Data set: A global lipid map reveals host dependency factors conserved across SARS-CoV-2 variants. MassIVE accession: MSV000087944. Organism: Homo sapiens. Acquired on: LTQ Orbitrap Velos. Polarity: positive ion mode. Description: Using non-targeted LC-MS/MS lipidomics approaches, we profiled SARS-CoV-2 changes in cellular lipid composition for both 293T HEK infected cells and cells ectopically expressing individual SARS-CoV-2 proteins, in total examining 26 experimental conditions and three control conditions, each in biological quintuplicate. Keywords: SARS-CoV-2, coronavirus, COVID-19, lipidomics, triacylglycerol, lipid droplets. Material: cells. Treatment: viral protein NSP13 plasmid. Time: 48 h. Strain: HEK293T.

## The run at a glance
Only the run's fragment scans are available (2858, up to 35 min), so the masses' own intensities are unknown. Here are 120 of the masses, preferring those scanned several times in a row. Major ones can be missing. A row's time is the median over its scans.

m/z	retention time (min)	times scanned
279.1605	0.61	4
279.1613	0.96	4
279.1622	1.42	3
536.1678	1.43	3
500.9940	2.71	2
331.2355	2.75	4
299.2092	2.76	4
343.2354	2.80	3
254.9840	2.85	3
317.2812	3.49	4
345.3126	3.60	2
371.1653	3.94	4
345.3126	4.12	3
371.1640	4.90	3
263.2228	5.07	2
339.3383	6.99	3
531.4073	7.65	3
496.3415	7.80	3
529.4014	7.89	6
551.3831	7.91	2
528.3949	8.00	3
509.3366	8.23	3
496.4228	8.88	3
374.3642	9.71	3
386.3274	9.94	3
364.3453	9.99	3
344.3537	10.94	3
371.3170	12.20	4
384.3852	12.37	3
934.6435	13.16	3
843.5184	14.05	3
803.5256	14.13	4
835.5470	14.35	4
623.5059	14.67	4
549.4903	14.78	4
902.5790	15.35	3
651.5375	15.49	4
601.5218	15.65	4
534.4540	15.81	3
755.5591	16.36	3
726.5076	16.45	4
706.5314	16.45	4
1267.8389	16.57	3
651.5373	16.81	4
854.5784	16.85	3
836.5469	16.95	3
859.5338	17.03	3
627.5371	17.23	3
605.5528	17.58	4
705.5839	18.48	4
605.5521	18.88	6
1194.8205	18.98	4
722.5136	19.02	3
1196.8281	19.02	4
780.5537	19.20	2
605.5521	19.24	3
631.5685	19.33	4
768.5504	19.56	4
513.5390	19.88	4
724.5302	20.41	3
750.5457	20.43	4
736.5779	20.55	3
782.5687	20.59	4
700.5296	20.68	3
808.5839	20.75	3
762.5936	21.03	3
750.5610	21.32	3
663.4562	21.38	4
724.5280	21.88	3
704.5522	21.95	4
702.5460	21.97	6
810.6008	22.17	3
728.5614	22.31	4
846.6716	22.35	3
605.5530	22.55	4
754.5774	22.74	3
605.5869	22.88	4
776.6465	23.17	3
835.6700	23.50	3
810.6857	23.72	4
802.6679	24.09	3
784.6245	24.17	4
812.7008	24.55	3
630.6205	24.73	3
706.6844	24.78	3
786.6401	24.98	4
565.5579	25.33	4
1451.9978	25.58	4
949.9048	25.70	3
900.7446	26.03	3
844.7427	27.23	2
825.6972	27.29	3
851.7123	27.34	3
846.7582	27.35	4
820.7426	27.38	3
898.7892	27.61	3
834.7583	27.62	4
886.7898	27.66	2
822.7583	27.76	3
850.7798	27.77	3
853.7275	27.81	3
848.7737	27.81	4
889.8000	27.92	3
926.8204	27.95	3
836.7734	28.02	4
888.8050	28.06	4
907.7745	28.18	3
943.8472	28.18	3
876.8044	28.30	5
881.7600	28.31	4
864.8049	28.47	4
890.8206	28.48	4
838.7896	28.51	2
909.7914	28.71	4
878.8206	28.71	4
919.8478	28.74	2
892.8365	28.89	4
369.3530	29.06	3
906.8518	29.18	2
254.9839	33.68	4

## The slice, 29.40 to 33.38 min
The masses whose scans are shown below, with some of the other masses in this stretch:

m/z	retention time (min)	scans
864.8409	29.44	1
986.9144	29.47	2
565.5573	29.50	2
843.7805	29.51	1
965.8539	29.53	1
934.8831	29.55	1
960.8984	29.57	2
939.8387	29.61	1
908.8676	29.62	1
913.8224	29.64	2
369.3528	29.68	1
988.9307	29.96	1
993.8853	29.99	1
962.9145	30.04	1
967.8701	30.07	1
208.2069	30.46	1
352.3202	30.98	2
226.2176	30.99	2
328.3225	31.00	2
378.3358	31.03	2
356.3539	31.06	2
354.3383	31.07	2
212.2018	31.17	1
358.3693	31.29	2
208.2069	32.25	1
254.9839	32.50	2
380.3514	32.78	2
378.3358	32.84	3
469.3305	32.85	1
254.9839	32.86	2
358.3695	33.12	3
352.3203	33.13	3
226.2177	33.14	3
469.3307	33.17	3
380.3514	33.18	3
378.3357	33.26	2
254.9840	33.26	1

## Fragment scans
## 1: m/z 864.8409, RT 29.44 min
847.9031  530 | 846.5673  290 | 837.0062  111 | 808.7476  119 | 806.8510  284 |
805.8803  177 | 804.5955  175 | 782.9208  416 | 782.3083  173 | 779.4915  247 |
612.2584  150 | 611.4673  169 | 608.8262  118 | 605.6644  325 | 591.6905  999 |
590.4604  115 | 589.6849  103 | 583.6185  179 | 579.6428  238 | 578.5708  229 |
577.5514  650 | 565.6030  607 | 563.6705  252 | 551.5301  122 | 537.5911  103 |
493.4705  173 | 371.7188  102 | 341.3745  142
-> Ion formula probably C55H110NO5+.

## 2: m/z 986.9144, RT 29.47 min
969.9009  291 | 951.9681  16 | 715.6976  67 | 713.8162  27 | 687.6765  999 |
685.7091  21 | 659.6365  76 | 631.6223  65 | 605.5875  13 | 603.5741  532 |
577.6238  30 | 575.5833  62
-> Ion formula probably C63H120NO6+.

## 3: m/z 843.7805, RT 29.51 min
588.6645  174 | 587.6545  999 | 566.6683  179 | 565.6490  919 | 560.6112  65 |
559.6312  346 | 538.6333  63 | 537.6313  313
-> Ion formula probably C53H104NaO5+. This ion alone may not settle the call.

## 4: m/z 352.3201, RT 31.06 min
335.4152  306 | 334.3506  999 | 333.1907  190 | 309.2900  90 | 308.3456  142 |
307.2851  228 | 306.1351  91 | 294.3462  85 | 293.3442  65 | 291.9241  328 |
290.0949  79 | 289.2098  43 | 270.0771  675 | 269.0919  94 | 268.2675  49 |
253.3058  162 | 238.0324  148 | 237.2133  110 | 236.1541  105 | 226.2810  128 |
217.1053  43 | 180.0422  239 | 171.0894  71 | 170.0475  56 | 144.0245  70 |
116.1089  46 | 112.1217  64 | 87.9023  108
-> Ion formula probably C20H43NNaO2+. This ion alone may not settle the call. Much of the strong signal is not assigned to this ion.

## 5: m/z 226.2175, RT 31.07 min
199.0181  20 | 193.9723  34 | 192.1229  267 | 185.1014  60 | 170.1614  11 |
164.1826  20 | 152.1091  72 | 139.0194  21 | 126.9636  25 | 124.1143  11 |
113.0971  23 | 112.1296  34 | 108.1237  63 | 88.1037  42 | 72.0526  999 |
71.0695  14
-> Ion formula probably C14H28NO+. A better scan would help confirm this. Much of the strong signal is not assigned to this ion.

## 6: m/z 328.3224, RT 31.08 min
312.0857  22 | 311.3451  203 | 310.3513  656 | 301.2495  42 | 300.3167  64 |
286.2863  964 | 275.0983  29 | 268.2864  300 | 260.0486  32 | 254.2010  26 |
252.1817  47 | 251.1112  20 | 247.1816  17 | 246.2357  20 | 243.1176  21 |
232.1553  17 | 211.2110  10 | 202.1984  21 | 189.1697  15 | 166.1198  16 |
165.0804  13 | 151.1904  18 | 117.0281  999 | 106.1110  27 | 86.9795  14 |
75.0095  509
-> Ion formula probably C20H42NO2+. A better scan would help confirm this. Much of the strong signal is not assigned to this ion.

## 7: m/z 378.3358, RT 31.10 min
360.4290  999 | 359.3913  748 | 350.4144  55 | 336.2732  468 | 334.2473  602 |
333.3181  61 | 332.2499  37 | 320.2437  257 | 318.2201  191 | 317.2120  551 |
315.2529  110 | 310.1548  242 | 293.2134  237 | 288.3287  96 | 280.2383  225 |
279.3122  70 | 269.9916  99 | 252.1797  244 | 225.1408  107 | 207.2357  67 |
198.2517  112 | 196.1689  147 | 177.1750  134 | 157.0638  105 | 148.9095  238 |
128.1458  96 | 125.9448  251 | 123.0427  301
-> Ion formula probably C22H45NNaO2+. This ion alone may not settle the call. Much of the strong signal is not assigned to this ion.

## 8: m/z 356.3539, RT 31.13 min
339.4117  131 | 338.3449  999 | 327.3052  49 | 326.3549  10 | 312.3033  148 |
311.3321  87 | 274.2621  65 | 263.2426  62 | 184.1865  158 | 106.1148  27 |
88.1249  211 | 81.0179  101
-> Ion formula C22H46NO2+; adduct and structure open.

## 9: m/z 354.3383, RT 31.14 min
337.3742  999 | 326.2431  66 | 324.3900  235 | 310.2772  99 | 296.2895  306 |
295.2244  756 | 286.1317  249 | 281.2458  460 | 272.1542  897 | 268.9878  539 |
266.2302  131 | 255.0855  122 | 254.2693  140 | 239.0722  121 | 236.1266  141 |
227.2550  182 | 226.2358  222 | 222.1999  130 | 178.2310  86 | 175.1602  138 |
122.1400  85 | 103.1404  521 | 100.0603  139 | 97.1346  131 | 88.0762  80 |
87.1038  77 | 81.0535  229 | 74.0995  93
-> Ion formula probably C22H44NO2+. A better scan would help confirm this. Much of the strong signal is not assigned to this ion.

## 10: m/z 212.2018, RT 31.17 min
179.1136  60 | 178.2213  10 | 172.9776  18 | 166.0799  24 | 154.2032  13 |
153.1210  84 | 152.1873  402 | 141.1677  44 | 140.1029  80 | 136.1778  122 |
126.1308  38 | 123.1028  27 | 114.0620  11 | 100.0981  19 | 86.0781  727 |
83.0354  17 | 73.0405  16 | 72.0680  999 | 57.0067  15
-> Ion formula probably C13H26NO+. Much of the strong signal is not assigned to this ion.

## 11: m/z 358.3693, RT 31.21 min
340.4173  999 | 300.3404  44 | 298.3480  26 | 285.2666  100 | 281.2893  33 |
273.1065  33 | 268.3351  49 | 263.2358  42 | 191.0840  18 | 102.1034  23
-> Ion formula C22H48NO2+; adduct and structure open.

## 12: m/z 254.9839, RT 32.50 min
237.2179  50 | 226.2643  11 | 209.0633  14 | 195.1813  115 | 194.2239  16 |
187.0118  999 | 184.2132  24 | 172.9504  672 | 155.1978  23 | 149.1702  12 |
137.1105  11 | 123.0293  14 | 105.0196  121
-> Reads as salt cluster ion (C5H7O6Na4+). A better scan would help confirm this. Estimated probability 0.95.

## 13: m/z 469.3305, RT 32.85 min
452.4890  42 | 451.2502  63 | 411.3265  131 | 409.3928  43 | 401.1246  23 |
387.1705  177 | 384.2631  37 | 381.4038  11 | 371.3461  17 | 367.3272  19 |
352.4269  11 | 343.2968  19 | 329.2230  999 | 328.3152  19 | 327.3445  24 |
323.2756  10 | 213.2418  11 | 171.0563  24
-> Ion formula probably C28H46NaO4+. A better scan would help confirm this. Much of the strong signal is not assigned to this ion.

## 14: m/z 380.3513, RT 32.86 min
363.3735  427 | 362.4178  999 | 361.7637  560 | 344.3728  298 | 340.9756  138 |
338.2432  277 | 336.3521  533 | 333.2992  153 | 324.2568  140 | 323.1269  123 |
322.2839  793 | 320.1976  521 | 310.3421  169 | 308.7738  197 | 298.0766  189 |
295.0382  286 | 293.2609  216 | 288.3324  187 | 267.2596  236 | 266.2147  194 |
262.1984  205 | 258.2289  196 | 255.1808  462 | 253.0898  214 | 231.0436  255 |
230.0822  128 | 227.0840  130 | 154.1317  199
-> Ion formula probably C22H47NNaO2+. This ion alone may not settle the call. Much of the strong signal is not assigned to this ion.

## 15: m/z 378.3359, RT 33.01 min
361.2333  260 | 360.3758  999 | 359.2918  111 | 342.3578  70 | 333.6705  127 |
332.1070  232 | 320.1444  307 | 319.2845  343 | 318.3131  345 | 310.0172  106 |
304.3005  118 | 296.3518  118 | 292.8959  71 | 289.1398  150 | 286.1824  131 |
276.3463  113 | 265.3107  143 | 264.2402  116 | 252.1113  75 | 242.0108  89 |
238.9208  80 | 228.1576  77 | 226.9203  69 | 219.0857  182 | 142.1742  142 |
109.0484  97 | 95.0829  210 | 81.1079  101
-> Ion formula C22H45NNaO2+; adduct and structure open. This ion alone may not settle the call. Much of the strong signal is not assigned to this ion.

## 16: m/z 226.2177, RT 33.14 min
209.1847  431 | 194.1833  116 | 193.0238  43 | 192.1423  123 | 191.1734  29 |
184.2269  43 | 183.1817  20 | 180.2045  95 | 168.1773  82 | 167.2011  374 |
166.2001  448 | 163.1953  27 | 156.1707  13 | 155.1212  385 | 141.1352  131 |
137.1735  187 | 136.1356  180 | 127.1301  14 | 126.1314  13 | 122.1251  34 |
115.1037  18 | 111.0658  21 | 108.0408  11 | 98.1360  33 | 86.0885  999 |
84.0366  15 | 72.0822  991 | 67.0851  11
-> Ion formula probably C14H28NO+. A better scan would help confirm this. Much of the strong signal is not assigned to this ion.

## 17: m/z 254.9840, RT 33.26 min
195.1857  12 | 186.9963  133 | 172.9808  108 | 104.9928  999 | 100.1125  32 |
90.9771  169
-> Reads as salt cluster ion (C5H7O6Na4+). Estimated probability 0.97.

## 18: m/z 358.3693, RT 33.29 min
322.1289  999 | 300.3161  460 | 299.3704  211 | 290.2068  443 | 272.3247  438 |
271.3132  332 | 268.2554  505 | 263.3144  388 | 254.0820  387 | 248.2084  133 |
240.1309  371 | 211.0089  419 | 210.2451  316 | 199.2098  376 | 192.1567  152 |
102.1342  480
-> Ion formula probably C22H48NO2+.

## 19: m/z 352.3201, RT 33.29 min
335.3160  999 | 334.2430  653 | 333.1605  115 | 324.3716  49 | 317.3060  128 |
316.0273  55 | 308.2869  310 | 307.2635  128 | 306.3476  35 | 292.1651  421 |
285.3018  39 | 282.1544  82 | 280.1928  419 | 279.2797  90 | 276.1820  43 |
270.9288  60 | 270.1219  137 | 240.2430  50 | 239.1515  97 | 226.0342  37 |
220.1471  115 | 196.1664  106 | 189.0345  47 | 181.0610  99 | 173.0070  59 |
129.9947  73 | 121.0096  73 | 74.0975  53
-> Ion formula probably C20H43NNaO2+. This ion alone may not settle the call. Much of the strong signal is not assigned to this ion.

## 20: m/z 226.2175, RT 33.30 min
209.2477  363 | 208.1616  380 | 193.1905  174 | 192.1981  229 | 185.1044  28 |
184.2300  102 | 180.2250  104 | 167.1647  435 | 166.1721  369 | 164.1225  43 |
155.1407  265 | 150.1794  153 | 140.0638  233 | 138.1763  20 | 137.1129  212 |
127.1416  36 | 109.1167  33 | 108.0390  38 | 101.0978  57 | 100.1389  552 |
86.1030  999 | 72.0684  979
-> Ion formula probably C14H28NO+. A better scan would help confirm this. Much of the strong signal is not assigned to this ion.

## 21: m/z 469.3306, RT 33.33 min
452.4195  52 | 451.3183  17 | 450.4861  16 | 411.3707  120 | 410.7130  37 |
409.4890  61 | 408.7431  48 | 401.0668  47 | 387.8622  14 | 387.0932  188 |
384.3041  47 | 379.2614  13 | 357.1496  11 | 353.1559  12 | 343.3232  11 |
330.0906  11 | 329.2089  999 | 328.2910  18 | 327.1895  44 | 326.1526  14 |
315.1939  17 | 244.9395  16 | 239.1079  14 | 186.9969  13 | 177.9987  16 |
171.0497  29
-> Ion formula probably C28H46NaO4+. A better scan would help confirm this.

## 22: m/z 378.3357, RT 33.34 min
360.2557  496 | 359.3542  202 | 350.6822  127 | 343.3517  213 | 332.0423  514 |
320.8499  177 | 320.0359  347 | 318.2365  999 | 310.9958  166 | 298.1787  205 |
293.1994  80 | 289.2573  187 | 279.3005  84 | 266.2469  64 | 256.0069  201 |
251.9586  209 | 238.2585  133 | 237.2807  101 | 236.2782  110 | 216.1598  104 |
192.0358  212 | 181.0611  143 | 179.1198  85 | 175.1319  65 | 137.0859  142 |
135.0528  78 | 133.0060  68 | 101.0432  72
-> Ion formula probably C22H45NNaO2+. This ion alone may not settle the call. Much of the strong signal is not assigned to this ion.

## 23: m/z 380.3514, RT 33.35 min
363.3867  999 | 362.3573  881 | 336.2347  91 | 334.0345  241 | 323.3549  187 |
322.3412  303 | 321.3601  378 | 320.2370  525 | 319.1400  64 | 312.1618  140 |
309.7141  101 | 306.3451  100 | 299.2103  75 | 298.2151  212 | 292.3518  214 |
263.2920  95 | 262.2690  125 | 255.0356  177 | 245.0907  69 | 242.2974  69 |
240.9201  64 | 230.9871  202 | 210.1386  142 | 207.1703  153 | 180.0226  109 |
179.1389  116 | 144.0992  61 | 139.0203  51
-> Ion formula probably C22H47NNaO2+. This ion alone may not settle the call. Much of the strong signal is not assigned to this ion.

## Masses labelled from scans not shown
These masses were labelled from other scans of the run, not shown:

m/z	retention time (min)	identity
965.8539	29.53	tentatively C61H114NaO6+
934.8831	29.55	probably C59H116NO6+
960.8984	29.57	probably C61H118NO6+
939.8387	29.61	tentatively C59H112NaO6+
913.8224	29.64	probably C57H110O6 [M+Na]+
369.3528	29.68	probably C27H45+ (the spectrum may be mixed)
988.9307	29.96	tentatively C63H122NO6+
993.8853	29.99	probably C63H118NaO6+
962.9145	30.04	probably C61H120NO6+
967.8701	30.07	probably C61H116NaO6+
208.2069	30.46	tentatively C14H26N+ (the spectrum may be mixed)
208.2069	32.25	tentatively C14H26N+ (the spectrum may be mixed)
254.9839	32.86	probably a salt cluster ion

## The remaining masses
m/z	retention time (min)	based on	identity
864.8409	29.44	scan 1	tentatively C55H110NO5+
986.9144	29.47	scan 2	tentatively C63H120NO6+
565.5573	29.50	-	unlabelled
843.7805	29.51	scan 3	tentatively C53H104NaO5+
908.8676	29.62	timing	probably [M+NH4]+ of the molecule that gives 913.8224 (C57H110O6)
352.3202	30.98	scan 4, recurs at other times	tentatively C20H43NNaO2+ (the spectrum may be mixed) (perhaps background, or a peak's tail)
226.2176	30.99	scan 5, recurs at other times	tentatively C14H28NO+ (the spectrum may be mixed) (perhaps background, or a peak's tail)
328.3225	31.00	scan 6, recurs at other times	tentatively C20H42NO2+ (the spectrum may be mixed) (perhaps background, or a peak's tail)
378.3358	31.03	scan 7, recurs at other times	tentatively C22H45NNaO2+ (the spectrum may be mixed) (perhaps background, or a peak's tail)
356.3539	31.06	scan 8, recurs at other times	probably C22H46NO2+ (perhaps background, or a peak's tail)
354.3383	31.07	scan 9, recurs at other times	tentatively C22H44NO2+ (the spectrum may be mixed) (perhaps background, or a peak's tail)
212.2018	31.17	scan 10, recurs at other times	tentatively C13H26NO+ (the spectrum may be mixed) (perhaps background, or a peak's tail)
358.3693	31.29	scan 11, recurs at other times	probably C22H48NO2+ (perhaps background, or a peak's tail)
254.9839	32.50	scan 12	probably a salt cluster ion
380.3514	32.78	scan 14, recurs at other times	tentatively C22H47NNaO2+ (the spectrum may be mixed) (perhaps background, or a peak's tail)
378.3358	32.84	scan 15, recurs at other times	probably C22H45NNaO2+ (the spectrum may be mixed) (perhaps background, or a peak's tail)
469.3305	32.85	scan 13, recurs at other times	tentatively C28H46NaO4+ (the spectrum may be mixed) (perhaps background, or a peak's tail)
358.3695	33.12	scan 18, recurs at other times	tentatively C22H48NO2+ (perhaps background, or a peak's tail)
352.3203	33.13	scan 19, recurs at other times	tentatively C20H43NNaO2+ (the spectrum may be mixed) (perhaps background, or a peak's tail)
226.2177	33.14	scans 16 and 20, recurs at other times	tentatively C14H28NO+ (the spectrum may be mixed) (perhaps background, or a peak's tail)
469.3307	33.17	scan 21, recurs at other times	tentatively C28H46NaO4+ (perhaps background, or a peak's tail)
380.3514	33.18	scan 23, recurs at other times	tentatively C22H47NNaO2+ (the spectrum may be mixed) (perhaps background, or a peak's tail)
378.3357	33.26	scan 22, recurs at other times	tentatively C22H45NNaO2+ (the spectrum may be mixed) (perhaps background, or a peak's tail)
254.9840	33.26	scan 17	probably a salt cluster ion

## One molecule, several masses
- At 29.64 min, 2 masses probably come from one molecule, C57H110O6: 913.8224 [M+Na]+ and 908.8676 [M+NH4]+.